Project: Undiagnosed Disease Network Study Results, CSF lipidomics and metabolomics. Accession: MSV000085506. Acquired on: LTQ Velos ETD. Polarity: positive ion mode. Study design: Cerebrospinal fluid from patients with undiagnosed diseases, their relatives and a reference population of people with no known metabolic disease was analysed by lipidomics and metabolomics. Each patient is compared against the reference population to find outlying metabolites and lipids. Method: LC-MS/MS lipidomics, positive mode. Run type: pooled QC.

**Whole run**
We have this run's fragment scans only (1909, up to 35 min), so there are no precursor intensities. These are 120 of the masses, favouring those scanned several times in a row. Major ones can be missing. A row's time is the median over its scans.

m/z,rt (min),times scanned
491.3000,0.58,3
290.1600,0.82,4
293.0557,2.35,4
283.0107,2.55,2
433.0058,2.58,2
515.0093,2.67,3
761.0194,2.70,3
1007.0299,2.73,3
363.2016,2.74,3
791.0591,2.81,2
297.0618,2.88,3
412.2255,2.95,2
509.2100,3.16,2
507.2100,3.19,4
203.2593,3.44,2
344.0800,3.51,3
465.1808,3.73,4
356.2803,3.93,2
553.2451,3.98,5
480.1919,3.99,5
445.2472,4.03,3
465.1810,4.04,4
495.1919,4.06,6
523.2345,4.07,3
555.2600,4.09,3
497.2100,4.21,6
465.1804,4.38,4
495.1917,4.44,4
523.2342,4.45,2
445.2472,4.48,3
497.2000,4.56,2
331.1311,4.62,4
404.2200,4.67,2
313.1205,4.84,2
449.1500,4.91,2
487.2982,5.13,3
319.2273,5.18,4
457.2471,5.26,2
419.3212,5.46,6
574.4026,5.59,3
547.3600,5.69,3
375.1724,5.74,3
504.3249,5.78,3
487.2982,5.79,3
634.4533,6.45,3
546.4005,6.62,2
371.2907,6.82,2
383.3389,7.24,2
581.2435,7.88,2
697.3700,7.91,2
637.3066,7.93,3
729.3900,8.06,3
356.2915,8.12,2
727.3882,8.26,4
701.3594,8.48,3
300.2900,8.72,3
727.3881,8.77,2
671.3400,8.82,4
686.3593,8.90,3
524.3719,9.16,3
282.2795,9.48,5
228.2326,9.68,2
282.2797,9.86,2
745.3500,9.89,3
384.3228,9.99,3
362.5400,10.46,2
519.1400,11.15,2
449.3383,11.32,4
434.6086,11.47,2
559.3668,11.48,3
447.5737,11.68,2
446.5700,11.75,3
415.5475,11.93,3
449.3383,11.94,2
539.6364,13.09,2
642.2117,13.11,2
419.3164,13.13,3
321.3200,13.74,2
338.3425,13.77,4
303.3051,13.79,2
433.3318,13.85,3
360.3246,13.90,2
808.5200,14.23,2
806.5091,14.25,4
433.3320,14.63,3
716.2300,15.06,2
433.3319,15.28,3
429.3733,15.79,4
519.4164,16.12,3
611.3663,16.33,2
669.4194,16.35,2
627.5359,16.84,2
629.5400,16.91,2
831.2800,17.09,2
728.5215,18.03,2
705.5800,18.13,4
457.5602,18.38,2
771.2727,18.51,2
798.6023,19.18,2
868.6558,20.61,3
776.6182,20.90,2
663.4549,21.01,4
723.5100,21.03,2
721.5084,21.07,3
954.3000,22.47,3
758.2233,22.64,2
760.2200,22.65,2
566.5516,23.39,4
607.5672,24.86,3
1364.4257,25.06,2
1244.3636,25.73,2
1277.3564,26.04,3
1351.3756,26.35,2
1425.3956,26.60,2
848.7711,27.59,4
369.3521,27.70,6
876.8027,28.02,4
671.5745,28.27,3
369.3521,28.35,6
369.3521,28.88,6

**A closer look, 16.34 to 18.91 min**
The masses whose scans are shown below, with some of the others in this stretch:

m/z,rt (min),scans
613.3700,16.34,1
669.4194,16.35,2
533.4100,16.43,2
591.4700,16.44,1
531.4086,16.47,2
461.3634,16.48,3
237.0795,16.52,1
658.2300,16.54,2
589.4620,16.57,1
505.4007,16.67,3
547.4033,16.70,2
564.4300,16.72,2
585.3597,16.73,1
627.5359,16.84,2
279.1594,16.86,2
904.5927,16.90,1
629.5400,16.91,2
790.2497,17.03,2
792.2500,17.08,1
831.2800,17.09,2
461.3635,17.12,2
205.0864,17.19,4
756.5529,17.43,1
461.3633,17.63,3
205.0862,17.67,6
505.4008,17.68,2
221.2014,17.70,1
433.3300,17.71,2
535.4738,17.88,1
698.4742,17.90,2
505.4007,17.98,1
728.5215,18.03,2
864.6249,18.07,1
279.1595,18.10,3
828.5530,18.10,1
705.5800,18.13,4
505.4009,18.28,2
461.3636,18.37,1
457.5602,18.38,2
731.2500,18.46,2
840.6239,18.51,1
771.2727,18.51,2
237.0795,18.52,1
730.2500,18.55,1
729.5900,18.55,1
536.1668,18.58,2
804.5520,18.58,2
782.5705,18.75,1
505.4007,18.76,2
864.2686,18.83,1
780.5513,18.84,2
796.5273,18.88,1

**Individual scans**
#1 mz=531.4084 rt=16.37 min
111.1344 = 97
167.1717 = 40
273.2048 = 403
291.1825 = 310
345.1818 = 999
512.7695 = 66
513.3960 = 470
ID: Best ion formula, uncertain: C30H59O5S+. This scan alone may not settle the call. Some main peaks are unassigned, so the spectrum may be mixed.

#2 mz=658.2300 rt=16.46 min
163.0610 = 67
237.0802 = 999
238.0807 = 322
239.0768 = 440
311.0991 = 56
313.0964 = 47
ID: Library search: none. Tentative formulas, best first: C37H40NO6S2+ 0.40.

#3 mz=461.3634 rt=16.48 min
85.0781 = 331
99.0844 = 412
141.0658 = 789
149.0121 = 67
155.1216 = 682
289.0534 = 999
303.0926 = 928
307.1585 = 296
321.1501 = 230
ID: Ion formula C29H49O4+; adduct and structure open. This scan alone may not settle the call. Some main peaks are unassigned, so the spectrum may be mixed.

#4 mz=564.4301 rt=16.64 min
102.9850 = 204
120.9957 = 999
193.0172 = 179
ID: Ion C30H62NO6S+, likely [M+NH4]+ of C30H58O6S; structure open. Estimated probability 0.83.
Peak formulas, by exact mass: m/z 193.0172 C6H9O5S+; m/z 120.9957 C3H5O3S+; m/z 102.9850 C3H3O2S+
Chance of each structure for C30H58O6S [M+NH4]+: Propanoic acid, 3,3'-sulfonylbis-, didodecyl ester, CCCCCCCCCCCCOC(=O)CCS(=O)(=O)CCC(=O)OCCCCCCCCCCCC: 0.46; something else: 0.54

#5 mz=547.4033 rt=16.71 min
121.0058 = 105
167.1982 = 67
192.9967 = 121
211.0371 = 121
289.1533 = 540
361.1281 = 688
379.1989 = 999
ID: Appears at about the same time as scan 4, and the two masses fit one molecule, C30H58O6S, as [M+NH4]+ there and [M+H]+ here. The ion is then C30H59O6S+.

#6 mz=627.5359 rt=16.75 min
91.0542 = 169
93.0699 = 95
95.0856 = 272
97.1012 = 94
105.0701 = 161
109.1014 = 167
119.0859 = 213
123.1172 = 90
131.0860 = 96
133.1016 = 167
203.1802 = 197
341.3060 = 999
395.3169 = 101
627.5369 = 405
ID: Best ion formula, uncertain: C41H71O4+.
Peak formulas, by exact mass: m/z 627.5369 C41H71O4+ precursor; m/z 395.3169 C24H43O4+; m/z 341.3060 C21H41O3+; m/z 203.1802 C15H23+; m/z 133.1016 C10H13+; m/z 131.0860 C10H11+; m/z 123.1172 C9H15+; m/z 119.0859 C9H11+; m/z 109.1014 C8H13+; m/z 105.0701 C8H9+; m/z 97.1012 C7H13+; m/z 95.0856 C7H11+; m/z 93.0699 C7H9+; m/z 91.0542 C7H7+

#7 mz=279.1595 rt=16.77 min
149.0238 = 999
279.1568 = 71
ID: [M+H]+ of C16H22O4; a weak lead is Dibutyl phthalate, CCCCOC(=O)c1ccccc1C(=O)OCCCC or something close to it. Estimated probability 0.52.
Peak formulas, by exact mass: m/z 279.1568 C16H23O4+ precursor; m/z 149.0238 C8H5O3+

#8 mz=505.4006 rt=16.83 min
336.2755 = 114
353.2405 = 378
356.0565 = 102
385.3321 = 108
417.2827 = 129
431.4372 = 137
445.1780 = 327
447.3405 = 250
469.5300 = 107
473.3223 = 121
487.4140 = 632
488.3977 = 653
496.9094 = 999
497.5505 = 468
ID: Best ion formula, uncertain: C30H53N2O4+. This scan alone may not settle the call.

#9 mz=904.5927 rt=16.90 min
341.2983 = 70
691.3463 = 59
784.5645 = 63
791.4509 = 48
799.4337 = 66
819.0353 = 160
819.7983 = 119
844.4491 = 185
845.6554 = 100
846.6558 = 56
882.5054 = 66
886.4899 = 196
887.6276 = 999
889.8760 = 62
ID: Best ion formula, uncertain: C47H87NO13P+. Some main peaks are unassigned, so the spectrum may be mixed.

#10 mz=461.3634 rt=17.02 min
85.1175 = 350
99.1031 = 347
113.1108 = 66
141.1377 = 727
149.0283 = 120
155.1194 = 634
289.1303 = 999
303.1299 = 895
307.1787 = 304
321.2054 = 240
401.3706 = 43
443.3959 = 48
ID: Best ion formula, uncertain: C29H49O4+. This scan alone may not settle the call. Some main peaks are unassigned, so the spectrum may be mixed.

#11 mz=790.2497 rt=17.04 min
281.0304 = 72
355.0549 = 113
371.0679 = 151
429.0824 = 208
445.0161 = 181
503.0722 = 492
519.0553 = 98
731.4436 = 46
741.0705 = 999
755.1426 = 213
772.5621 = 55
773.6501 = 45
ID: Likely siloxane background ion. This scan alone may not settle the call. Estimated probability 0.93.

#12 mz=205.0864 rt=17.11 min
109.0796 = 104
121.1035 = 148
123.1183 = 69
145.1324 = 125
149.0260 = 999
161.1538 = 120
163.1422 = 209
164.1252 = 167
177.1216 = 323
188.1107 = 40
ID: Best ion formula, uncertain: C12H13O3+. This scan alone may not settle the call. Some main peaks are unassigned, so the spectrum may be mixed.

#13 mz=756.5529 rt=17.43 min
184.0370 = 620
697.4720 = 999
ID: Best ion formula, uncertain: C42H79NO8P+.

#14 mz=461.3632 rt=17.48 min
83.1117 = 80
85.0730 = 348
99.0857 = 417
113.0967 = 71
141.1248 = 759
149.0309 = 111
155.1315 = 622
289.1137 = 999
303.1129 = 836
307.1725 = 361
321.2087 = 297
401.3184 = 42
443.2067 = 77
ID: Ion formula C29H49O4+; adduct and structure open. This scan alone may not settle the call. Some main peaks are unassigned, so the spectrum may be mixed.

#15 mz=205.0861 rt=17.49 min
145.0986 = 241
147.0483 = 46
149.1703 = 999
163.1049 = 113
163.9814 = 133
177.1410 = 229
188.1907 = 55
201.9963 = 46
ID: Best ion formula, uncertain: C12H13O3+. This scan alone may not settle the call. Some main peaks are unassigned, so the spectrum may be mixed.

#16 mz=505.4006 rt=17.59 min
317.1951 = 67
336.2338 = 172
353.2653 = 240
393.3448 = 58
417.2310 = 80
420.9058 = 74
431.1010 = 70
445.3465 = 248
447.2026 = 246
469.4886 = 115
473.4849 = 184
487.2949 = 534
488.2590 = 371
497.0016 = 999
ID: Best ion formula, uncertain: C30H53N2O4+. This scan alone may not settle the call. Some main peaks are unassigned, so the spectrum may be mixed.

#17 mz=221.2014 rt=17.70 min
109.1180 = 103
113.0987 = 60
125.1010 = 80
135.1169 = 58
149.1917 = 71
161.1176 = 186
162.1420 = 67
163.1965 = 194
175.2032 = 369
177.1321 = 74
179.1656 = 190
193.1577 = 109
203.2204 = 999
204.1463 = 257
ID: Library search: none. No confident formula. Small ions: 135.1169 C10H15+.

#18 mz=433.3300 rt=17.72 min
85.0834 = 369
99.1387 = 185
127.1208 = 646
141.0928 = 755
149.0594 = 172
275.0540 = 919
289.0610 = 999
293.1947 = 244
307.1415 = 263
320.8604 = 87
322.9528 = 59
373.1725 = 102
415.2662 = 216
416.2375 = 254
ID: Best ion formula, uncertain: C27H45O4+. This scan alone may not settle the call. Some main peaks are unassigned, so the spectrum may be mixed.

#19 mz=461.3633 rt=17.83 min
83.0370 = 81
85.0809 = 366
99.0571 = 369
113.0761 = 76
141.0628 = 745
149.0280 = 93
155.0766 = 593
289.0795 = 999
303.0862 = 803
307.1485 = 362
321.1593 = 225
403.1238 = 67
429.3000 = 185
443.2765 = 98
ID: Best ion formula, uncertain: C29H49O4+. This scan alone may not settle the call. Some main peaks are unassigned, so the spectrum may be mixed.

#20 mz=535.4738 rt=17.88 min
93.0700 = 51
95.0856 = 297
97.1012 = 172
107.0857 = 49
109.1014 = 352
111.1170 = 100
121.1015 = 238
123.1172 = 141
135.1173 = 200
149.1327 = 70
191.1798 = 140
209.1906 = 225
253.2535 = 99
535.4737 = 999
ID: Best ion formula, uncertain: C34H63O4+.
Peak formulas, by exact mass: m/z 535.4737 C34H63O4+ precursor; m/z 253.2535 C17H33O+; m/z 209.1906 C14H25O+; m/z 191.1798 C14H23+; m/z 149.1327 C11H17+; m/z 135.1173 C10H15+; m/z 123.1172 C9H15+; m/z 121.1015 C9H13+; m/z 111.1170 C8H15+; m/z 109.1014 C8H13+; m/z 107.0857 C8H11+; m/z 97.1012 C7H13+; m/z 95.0856 C7H11+; m/z 93.0700 C7H9+

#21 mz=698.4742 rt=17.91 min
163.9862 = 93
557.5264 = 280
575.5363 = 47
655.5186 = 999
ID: Ion formula C36H70NNaO8P+; adduct and structure open. This scan alone may not settle the call. Some main peaks are unassigned, so the spectrum may be mixed.

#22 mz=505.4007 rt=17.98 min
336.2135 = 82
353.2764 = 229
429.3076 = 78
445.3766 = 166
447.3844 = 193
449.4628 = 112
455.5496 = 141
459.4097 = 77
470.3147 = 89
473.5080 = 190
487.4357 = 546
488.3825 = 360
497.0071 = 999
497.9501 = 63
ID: Best ion formula, uncertain: C30H53N2O4+. This scan alone may not settle the call. Some main peaks are unassigned, so the spectrum may be mixed.

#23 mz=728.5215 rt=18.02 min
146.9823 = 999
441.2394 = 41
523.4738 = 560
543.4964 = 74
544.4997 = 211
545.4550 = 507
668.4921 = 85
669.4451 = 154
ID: Ion C38H76NNaO8P+, likely [M+Na]+ of C38H76NO8P; structure open. Estimated probability 0.89.
Peak formulas, by exact mass: m/z 545.4550 C33H62NaO4+; m/z 523.4738 C33H63O4+; m/z 441.2394 C21H39NaO6P+; m/z 146.9823 C2H5NaO4P+

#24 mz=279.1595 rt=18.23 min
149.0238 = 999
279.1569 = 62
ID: Ion C16H23O4+, likely [M+H]+ of C16H22O4; structure open. Estimated probability 0.87. Class: Benzene and substituted derivatives.
Peak formulas, by exact mass: m/z 279.1569 C16H23O4+ precursor; m/z 149.0238 C8H5O3+

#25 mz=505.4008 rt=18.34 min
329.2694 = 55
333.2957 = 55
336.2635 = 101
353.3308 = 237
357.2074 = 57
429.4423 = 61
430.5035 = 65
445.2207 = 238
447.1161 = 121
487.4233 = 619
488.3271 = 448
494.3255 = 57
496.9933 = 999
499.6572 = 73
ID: Best ion formula, uncertain: C30H53N2O4+. This scan alone may not settle the call.

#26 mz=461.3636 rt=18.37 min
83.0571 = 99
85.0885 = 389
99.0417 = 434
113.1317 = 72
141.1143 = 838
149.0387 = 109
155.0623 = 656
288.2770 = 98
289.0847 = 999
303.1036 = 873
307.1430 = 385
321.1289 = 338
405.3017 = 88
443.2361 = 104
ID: Best ion formula, uncertain: C29H49O4+. This scan alone may not settle the call. Some main peaks are unassigned, so the spectrum may be mixed.

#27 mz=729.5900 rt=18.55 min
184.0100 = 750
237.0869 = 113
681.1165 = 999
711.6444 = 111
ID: Best ion formula, uncertain: C41H82N2O6P+. This scan alone may not settle the call. Some main peaks are unassigned, so the spectrum may be mixed.

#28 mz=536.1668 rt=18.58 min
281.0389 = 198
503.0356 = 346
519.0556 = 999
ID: Likely siloxane background ion. This scan alone may not settle the call. Estimated probability 0.93.

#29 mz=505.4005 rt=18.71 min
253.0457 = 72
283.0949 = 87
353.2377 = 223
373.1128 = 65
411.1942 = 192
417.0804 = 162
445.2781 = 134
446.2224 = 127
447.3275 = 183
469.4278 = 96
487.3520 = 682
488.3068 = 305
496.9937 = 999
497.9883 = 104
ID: Best ion formula, uncertain: C30H53N2O4+. This scan alone may not settle the call. Some main peaks are unassigned, so the spectrum may be mixed.

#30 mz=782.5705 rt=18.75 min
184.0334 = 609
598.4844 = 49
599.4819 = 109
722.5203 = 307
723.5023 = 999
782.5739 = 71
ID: Best ion formula, uncertain: C44H81NO8P+.

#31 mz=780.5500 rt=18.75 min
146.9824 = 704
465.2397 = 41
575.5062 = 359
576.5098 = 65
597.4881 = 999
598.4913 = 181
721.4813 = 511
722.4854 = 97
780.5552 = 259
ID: Tentatively the lipid PC 34:2 (C42H80NO8P, [M+Na]+). Estimated probability 0.60.
Peak formulas, by exact mass: m/z 780.5552 C42H80NNaO8P+ precursor; m/z 721.4813 C39H71NaO8P+ (C3H9N lost); m/z 575.5062 C37H67O4+; m/z 465.2397 C23H39NaO6P+; m/z 146.9824 C2H5NaO4P+

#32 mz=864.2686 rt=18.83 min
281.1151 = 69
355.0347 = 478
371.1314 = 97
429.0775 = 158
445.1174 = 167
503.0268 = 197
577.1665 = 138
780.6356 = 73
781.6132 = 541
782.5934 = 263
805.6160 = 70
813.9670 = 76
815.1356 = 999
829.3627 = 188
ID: Likely siloxane background ion. This scan alone may not settle the call. Estimated probability 0.93.

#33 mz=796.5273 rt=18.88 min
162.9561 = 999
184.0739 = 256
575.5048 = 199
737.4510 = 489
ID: Elutes with scan 31, and together they fit one molecule, C42H80NO8P, as [M+Na]+ there and [M+K]+ here. So this ion is probably C42H80KNO8P+.
Peak formulas, by exact mass: m/z 737.4510 C39H71KO8P+ (C3H9N lost); m/z 575.5048 C37H67O4+; m/z 162.9561 C2H5KO4P+

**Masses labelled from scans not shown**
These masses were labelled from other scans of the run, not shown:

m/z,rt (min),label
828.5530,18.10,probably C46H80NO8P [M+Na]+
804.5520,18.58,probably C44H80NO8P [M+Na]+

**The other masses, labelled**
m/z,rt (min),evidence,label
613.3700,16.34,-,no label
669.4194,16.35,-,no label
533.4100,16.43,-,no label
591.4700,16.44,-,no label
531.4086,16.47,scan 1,tentatively C30H59O5S+ (the spectrum may be mixed)
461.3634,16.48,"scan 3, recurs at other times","probably C29H49O4+ (the spectrum may be mixed) (perhaps background, or a peak's tail)"
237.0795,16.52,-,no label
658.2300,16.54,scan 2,no label
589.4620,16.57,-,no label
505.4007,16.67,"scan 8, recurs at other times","tentatively C30H53N2O4+ (perhaps background, or a peak's tail)"
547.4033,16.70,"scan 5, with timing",probably [M+H]+ of the molecule that gives 564.4300 (C30H58O6S)
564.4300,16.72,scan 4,probably C30H58O6S [M+NH4]+
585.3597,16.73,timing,probably [M+K]+ of the molecule that gives 564.4300 (C30H58O6S)
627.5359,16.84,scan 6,tentatively C41H71O4+
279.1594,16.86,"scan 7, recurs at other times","tentatively Dibutyl phthalate or an isomer, C16H22O4 [M+H]+, usually a lab contaminant (perhaps background, or a peak's tail)"
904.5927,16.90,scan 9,tentatively C47H87NO13P+ (the spectrum may be mixed)
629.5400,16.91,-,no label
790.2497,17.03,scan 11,probably a siloxane background ion
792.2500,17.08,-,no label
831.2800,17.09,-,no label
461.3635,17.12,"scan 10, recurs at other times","tentatively C29H49O4+ (the spectrum may be mixed) (perhaps background, or a peak's tail)"
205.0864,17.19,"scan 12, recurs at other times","tentatively C12H13O3+ (the spectrum may be mixed) (perhaps background, or a peak's tail)"
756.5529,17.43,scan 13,tentatively C42H79NO8P+
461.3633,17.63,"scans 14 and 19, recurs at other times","probably C29H49O4+ (the spectrum may be mixed) (perhaps background, or a peak's tail)"
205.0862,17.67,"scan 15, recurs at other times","tentatively C12H13O3+ (the spectrum may be mixed) (perhaps background, or a peak's tail)"
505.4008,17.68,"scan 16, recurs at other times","tentatively C30H53N2O4+ (the spectrum may be mixed) (perhaps background, or a peak's tail)"
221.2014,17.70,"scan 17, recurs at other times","no label (perhaps background, or a peak's tail)"
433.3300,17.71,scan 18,tentatively C27H45O4+ (the spectrum may be mixed)
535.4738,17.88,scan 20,tentatively C34H63O4+
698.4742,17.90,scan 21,probably C36H70NNaO8P+ (the spectrum may be mixed)
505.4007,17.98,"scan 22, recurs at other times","tentatively C30H53N2O4+ (the spectrum may be mixed) (perhaps background, or a peak's tail)"
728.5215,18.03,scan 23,probably C38H76NO8P [M+Na]+
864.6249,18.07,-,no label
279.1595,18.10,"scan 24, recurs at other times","probably C16H22O4 [M+H]+ (perhaps background, or a peak's tail)"
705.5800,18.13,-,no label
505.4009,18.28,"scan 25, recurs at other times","tentatively C30H53N2O4+ (perhaps background, or a peak's tail)"
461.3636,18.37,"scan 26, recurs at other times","tentatively C29H49O4+ (the spectrum may be mixed) (perhaps background, or a peak's tail)"
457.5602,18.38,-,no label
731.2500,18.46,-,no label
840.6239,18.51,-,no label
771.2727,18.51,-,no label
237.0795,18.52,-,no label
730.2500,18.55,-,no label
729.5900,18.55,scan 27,tentatively C41H82N2O6P+ (the spectrum may be mixed)
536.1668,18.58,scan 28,probably a siloxane background ion
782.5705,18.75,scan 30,tentatively C44H81NO8P+
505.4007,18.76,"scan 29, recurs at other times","tentatively C30H53N2O4+ (the spectrum may be mixed) (perhaps background, or a peak's tail)"
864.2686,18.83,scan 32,probably a siloxane background ion
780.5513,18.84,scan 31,"tentatively PC 34:2, C42H80NO8P [M+Na]+"
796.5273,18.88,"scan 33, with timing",probably [M+K]+ of the molecule that gives 780.5513 (tentatively PC 34:2)

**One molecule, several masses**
- At 16.72 min, 3 masses probably come from one molecule, C30H58O6S: 564.4300 [M+NH4]+, 547.4033 [M+H]+ and 585.3597 [M+K]+.
- At 18.84 min, 2 masses probably come from one molecule, tentatively PC 34:2 (C42H80NO8P): 780.5513 [M+Na]+ and 796.5273 [M+K]+.